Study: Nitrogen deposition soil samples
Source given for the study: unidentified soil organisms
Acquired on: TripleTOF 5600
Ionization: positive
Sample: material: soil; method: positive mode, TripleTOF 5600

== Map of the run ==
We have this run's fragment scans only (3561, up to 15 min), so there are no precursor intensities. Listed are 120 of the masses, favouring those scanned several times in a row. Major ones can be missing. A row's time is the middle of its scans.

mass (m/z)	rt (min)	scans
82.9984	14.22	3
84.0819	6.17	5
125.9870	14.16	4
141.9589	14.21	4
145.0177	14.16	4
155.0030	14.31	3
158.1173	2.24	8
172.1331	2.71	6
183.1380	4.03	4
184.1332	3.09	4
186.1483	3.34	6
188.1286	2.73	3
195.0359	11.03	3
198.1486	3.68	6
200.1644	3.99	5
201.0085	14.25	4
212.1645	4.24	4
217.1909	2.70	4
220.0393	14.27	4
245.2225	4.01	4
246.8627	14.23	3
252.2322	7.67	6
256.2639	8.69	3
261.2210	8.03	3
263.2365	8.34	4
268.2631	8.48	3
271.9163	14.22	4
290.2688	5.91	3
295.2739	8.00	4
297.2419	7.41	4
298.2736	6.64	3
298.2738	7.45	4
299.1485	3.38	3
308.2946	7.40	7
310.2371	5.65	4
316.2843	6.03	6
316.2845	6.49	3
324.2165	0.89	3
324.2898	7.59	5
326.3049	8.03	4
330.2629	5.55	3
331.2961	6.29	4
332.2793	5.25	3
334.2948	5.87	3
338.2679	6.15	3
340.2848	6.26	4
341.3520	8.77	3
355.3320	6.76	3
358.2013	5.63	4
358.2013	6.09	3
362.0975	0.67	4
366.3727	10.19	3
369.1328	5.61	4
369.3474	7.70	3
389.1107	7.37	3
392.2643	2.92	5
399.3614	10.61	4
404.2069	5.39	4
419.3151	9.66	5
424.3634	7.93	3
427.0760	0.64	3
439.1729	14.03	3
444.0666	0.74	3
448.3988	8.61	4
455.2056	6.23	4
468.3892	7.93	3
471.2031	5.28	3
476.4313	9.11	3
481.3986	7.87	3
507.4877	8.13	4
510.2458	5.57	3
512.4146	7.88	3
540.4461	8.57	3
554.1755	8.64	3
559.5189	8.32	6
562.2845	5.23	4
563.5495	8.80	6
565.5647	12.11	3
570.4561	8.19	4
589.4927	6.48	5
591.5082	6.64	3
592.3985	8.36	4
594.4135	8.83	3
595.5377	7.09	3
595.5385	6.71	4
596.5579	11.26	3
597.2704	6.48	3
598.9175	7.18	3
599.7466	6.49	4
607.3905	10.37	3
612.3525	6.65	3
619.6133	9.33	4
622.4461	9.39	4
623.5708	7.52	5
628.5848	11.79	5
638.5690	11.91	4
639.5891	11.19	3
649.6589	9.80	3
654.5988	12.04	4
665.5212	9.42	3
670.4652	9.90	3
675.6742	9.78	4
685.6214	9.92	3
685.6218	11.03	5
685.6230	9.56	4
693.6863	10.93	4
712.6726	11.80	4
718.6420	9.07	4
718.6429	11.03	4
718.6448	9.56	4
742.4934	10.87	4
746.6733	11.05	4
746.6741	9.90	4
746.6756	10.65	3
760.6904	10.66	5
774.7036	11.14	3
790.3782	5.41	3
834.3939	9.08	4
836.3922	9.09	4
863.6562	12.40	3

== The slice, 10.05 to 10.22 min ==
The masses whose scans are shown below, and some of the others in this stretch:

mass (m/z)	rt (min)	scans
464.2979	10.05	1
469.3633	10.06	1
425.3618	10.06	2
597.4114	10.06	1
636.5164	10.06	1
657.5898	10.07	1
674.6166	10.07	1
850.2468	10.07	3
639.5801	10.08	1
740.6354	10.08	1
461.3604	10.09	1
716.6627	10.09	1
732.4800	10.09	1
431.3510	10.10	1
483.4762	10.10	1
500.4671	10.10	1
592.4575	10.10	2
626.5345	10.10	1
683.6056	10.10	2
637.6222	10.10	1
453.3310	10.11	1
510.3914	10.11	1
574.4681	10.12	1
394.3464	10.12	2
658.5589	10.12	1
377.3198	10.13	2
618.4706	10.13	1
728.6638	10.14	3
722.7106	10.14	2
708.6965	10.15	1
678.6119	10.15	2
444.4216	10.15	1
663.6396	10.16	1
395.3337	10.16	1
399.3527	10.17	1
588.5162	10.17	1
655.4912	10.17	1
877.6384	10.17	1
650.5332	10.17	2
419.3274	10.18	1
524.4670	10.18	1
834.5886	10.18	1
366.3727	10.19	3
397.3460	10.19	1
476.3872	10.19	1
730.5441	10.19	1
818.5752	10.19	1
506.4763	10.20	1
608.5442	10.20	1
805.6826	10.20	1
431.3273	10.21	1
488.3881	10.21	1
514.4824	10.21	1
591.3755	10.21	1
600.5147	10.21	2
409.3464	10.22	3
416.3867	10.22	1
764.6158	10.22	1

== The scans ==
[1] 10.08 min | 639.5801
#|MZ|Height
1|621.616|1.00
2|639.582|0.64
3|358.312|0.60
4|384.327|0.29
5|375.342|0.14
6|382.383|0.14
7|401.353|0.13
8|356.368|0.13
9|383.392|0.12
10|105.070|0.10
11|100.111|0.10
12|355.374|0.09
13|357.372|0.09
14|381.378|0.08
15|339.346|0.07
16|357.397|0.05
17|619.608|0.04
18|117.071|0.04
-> Fragments with one fitting formula: 105.070 C8H9+, 100.111 C6H14N+.

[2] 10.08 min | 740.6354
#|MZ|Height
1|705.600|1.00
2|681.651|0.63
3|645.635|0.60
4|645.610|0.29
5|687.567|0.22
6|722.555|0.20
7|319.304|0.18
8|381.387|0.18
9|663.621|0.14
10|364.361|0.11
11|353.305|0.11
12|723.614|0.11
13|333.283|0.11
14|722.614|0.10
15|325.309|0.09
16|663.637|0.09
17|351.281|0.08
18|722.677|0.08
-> Neutral losses: NH3 to 723.614, H2O + NH3 to 705.600.

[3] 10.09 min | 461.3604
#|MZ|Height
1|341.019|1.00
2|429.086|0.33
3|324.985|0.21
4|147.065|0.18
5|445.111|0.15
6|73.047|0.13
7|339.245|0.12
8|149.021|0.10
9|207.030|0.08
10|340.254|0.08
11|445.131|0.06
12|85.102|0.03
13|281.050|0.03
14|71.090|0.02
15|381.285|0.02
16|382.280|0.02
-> Reads as siloxane background ion. (p = 0.95)

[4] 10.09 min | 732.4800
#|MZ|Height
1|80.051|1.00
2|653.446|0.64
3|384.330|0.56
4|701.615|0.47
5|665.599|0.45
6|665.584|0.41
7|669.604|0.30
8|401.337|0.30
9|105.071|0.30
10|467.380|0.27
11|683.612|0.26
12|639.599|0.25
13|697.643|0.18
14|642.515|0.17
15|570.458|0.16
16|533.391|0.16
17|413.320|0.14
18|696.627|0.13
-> Fragments with one fitting formula: 80.051 C5H6N+.

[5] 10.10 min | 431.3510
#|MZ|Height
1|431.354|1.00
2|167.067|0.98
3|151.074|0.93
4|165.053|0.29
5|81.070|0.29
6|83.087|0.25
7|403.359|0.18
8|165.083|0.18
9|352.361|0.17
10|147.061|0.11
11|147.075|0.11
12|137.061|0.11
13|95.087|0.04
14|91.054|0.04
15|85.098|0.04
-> Neutral losses: CO to 403.359. Fragments with one fitting formula: 147.075 C5H11N2O3+, 83.087 C6H11+.

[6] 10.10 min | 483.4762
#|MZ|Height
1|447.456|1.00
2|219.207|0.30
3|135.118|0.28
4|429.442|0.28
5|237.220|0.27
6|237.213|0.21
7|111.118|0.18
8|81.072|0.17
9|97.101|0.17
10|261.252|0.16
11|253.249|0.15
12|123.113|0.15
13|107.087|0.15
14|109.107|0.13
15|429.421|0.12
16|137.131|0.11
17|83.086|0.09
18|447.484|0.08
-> Ion C31H63O3+, likely [M+H]+ of C31H62O3; structure open. (p = 0.88).
Fragment ions:
m/z 447.456 C31H59O+ loss of 2 H2O
m/z 429.442 C31H57+ loss of 3 H2O
m/z 237.220 C16H29O+
m/z 137.131 C10H17+
m/z 135.118 C10H15+
m/z 111.118 C8H15+
m/z 107.087 C8H11+
m/z 97.101 C7H13+
m/z 83.086 C6H11+

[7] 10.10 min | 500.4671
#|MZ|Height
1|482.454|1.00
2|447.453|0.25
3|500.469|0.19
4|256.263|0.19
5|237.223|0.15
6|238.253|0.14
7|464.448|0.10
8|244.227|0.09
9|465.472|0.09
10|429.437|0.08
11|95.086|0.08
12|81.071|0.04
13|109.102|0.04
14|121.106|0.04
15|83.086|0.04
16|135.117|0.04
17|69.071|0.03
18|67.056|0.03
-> A weak lead: Cer 30:0;O3, C30H61NO4, [M+H]+. (p = 0.60).
Fragment ions:
m/z 500.469 C30H62NO4+ precursor
m/z 482.454 C30H60NO3+ loss of H2O
m/z 464.448 C30H58NO2+ loss of 2 H2O
m/z 256.263 C16H34NO+
m/z 244.227 C14H30NO2+
m/z 238.253 C16H32N+
m/z 237.223 C16H29O+
m/z 109.102 C8H13+
m/z 95.086 C7H11+
m/z 81.071 C6H9+

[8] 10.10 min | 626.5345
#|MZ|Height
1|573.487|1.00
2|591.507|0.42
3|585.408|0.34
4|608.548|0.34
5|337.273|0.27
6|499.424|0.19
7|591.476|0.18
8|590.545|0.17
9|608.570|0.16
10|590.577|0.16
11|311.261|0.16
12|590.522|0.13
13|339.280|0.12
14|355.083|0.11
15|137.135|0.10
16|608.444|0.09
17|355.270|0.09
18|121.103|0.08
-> Ion formula probably C37H72NO6+.

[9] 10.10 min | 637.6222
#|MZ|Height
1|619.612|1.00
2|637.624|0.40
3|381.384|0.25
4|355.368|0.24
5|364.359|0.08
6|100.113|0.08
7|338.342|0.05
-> Ion C40H81N2O3+, likely [M+H]+ of C40H80N2O3; structure open. (p = 0.99). Class: Fatty Acyls.
Fragment ions:
m/z 637.624 C40H81N2O3+ precursor
m/z 619.612 C40H79N2O2+ loss of H2O
m/z 381.384 C24H49N2O+
m/z 364.359 C24H46NO+
m/z 355.368 C22H47N2O+
m/z 338.342 C22H44NO+
m/z 100.113 C6H14N+
Chance of each structure for C40H80N2O3 [M+H]+:
CCCCCCCCCCCCCCCC(=O)NCCCCCCNC(=O)CCCCCCCCCCC(O)CCCCCC (in silico) 0.06
CCCCCCCCCCCCCCCC(=O)NCCCCCCNC(=O)CC(O)CCCCCCCCCCCCCCC (in silico) 0.04
not listed 0.90

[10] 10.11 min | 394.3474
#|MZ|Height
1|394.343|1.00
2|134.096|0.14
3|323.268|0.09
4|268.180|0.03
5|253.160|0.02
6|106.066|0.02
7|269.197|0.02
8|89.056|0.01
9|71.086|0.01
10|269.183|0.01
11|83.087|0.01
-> [M+H]+ of C28H43N, probably DODPA, CC(C)(C)CC(C)(C)c1ccc(Nc2ccc(C(C)(C)CC(C)(C)C)cc2)cc1.

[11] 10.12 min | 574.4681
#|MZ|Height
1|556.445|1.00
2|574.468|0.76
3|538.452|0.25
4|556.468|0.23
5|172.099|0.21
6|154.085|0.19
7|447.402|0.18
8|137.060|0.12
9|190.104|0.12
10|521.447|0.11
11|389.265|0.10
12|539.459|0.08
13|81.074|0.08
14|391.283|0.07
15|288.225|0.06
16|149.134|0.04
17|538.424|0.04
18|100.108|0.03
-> Ion formula probably C32H64NO7+. This scan alone may not settle the call.

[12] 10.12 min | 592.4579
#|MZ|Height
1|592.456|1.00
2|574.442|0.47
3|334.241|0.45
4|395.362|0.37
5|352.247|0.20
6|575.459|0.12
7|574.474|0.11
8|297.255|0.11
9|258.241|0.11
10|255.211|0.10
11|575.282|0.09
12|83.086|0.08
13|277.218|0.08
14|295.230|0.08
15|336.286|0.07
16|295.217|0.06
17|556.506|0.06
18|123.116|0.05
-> Composition C35H62NO6+; not identified further. (p = 0.92). Class: Steroids and steroid derivatives. This scan alone may not settle the call.
Fragment ions:
m/z 592.456 C35H62NO6+ precursor
m/z 574.442 C35H60NO5+ loss of H2O
m/z 352.247 C20H34NO4+
m/z 334.241 C20H32NO3+
m/z 297.255 C22H33+
m/z 277.218 C18H29O2+
m/z 258.241 C15H32NO2+
m/z 255.211 C19H27+
m/z 123.116 C9H15+
m/z 83.086 C6H11+

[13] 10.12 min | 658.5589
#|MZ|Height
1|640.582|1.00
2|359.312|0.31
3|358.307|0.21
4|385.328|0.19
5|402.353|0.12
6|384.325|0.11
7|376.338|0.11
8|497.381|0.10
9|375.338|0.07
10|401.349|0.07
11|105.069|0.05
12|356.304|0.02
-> Ion formula probably C40H77KNO3+. This ion alone may not settle the call. Some main peaks are unassigned, so the spectrum may be mixed.

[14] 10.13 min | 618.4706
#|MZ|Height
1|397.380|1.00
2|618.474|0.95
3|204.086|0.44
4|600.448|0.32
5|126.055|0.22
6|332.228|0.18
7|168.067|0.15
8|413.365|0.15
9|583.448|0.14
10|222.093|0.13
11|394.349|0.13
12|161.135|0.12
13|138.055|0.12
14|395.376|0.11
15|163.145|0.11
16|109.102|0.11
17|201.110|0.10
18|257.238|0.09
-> Ion formula probably C37H64NO6+. (p = 0.72).
Fragment ions:
m/z 618.474 C37H64NO6+ precursor
m/z 397.380 C29H49+
m/z 394.349 C28H44N+
m/z 222.093 C15H12NO+
m/z 204.086 C8H14NO5+
m/z 201.110 C10H17O4+
m/z 168.067 C8H10NO3+
m/z 138.055 C7H8NO2+
m/z 126.055 C6H8NO2+
m/z 109.102 C8H13+

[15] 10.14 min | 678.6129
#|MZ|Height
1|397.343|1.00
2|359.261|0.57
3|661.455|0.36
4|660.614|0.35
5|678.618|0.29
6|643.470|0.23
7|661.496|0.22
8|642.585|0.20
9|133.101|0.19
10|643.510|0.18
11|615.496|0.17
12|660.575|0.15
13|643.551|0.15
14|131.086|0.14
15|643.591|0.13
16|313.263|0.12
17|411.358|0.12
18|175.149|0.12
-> No annotation.

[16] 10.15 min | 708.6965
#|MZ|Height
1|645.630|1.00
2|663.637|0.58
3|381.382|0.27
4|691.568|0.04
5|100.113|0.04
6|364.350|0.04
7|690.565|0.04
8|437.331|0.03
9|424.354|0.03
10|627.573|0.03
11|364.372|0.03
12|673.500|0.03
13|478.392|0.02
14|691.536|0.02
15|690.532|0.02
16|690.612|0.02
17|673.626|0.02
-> Neutral losses: C2H7N to 663.637. Candidate ion formulas, none certain: C49H90NO+ 0.36.

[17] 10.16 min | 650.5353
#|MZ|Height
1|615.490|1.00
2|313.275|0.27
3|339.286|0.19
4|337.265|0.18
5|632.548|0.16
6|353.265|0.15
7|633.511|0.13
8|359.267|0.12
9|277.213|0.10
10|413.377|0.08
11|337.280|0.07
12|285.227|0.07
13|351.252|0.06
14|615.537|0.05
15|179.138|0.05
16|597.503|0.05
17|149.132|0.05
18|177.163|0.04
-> Composition C39H72NO6+; not identified further.

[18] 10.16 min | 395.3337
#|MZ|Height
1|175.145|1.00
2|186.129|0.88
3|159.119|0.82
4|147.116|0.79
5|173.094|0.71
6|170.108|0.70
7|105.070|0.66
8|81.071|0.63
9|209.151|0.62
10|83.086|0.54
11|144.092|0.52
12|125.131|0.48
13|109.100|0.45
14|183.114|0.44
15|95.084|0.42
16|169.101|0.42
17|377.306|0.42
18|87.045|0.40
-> Ion formula probably C28H43O+. This ion alone may not settle the call. (p = 0.53).
Fragment ions:
m/z 173.094 C12H13O+
m/z 169.101 C13H13+
m/z 147.116 C11H15+
m/z 125.131 C9H17+
m/z 109.100 C8H13+
m/z 105.070 C8H9+
m/z 95.084 C7H11+
m/z 83.086 C6H11+
m/z 81.071 C6H9+

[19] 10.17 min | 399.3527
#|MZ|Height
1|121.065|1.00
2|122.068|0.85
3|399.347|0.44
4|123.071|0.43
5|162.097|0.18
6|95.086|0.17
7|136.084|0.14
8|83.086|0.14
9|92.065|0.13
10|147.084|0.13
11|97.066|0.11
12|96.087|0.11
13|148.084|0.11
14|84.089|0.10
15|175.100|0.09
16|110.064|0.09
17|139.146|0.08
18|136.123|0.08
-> Ion formula probably C28H45O+. What was isolated is the M+2 isotope of that ion.

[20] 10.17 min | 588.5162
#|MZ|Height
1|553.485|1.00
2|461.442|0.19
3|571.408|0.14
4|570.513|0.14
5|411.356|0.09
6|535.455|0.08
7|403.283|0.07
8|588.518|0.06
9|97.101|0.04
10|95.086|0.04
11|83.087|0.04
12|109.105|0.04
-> Candidate ion formulas, none certain: C34H70NO6+ 0.27.

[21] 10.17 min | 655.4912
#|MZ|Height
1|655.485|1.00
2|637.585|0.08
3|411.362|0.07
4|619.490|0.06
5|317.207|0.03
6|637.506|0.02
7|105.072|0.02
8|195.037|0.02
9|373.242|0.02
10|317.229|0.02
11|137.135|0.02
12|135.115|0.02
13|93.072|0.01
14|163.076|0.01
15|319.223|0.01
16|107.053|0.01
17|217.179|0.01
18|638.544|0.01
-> Composition C39H68NaO6+; not identified further. This ion alone may not settle the call.

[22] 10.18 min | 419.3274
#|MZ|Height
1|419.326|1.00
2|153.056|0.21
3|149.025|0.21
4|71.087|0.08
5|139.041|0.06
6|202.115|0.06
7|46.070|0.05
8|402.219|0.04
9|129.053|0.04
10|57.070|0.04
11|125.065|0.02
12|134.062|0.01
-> Ion formula probably C28H44NaO+. This ion alone may not settle the call.

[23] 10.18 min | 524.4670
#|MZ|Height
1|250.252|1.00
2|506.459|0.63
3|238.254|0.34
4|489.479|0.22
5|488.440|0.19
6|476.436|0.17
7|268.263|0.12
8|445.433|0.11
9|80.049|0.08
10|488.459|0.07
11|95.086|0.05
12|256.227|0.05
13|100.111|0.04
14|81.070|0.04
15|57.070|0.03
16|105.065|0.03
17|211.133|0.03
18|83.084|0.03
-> A weak lead: Cer 32:2;O3, C32H61NO4, [M+H]+. (p = 0.54).
Fragment ions:
m/z 506.459 C32H60NO3+ loss of H2O
m/z 268.263 C17H34NO+
m/z 256.227 C15H30NO2+
m/z 250.252 C17H32N+
m/z 238.254 C16H32N+
m/z 100.111 C6H14N+
m/z 95.086 C7H11+
m/z 80.049 C5H6N+

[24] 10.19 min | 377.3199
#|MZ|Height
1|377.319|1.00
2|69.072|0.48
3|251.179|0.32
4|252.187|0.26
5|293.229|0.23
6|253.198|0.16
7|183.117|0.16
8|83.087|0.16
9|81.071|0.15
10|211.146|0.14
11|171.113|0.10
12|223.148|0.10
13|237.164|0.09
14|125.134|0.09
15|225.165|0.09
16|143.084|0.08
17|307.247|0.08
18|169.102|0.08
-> Ion formula probably C28H41+. (p = 0.79).
Fragment ions:
m/z 377.319 C28H41+ precursor
m/z 293.229 C22H29+ loss of C6H12
m/z 253.198 C19H25+
m/z 251.179 C19H23+
m/z 237.164 C18H21+
m/z 225.165 C17H21+
m/z 223.148 C17H19+
m/z 211.146 C16H19+
m/z 183.117 C14H15+
m/z 169.102 C13H13+
m/z 143.084 C11H11+
m/z 125.134 C9H17+
m/z 83.087 C6H11+
m/z 81.071 C6H9+

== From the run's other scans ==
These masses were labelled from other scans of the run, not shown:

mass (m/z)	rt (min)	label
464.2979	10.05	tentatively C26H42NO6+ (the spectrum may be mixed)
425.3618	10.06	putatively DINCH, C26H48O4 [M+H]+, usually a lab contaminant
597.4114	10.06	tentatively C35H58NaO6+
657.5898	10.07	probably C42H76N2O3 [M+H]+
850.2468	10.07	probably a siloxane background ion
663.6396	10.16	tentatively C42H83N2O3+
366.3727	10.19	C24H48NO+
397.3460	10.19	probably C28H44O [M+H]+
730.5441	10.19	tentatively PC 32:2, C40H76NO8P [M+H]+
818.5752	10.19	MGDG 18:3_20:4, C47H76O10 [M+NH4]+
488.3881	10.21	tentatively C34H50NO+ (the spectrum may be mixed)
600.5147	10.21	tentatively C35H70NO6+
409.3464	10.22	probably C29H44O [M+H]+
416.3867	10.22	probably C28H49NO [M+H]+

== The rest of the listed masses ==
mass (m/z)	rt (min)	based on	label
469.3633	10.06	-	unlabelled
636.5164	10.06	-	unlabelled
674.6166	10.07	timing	probably [M+NH4]+ of the molecule that gives 657.5898 (C42H76N2O3)
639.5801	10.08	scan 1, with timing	probably [M+H-H2O]+ of the molecule that gives 657.5898 (C42H76N2O3)
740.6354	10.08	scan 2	unlabelled
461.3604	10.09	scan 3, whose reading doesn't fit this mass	unlabelled
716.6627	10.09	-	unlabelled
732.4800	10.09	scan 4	unlabelled
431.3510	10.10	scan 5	unlabelled
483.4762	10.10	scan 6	probably C31H62O3 [M+H]+
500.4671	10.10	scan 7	tentatively Cer 30:0;O3, C30H61NO4 [M+H]+
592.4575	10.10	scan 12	probably C35H62NO6+
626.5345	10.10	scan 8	tentatively C37H72NO6+
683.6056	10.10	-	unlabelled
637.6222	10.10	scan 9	probably C40H80N2O3 [M+H]+
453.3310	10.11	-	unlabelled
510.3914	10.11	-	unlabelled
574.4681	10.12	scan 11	tentatively C32H64NO7+
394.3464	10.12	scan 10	likely DODPA, C28H43N [M+H]+, usually a lab contaminant
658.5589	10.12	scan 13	tentatively C40H77KNO3+ (the spectrum may be mixed)
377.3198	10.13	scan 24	tentatively C28H41+
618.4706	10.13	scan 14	tentatively C37H64NO6+
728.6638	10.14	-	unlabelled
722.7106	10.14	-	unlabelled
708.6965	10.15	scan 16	unlabelled
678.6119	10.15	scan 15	unlabelled
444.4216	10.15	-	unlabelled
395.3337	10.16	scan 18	tentatively C28H43O+
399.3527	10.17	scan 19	perhaps an isotope peak of C28H45O+
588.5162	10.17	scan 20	unlabelled
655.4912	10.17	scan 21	probably C39H68NaO6+
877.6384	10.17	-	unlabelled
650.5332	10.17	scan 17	probably C39H72NO6+
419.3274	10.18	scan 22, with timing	probably [M+Na]+ of the molecule that gives 397.3460 (C28H44O)
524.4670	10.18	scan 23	tentatively Cer 32:2;O3, C32H61NO4 [M+H]+
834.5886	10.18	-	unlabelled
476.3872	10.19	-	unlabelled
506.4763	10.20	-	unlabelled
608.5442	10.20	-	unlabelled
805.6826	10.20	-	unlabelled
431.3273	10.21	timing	probably [M+Na]+ of the molecule that gives 409.3464 (C29H44O)
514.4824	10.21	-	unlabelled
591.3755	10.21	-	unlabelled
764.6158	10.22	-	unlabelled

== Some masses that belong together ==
- At 10.07 min, 3 masses probably come from one molecule, C42H76N2O3: 657.5898 [M+H]+, 674.6166 [M+NH4]+ and 639.5801 [M+H-H2O]+.
- At 10.19 min, 2 masses probably come from one molecule, C28H44O: 397.3460 [M+H]+ and 419.3274 [M+Na]+.
- At 10.22 min, 2 masses probably come from one molecule, C29H44O: 409.3464 [M+H]+ and 431.3273 [M+Na]+.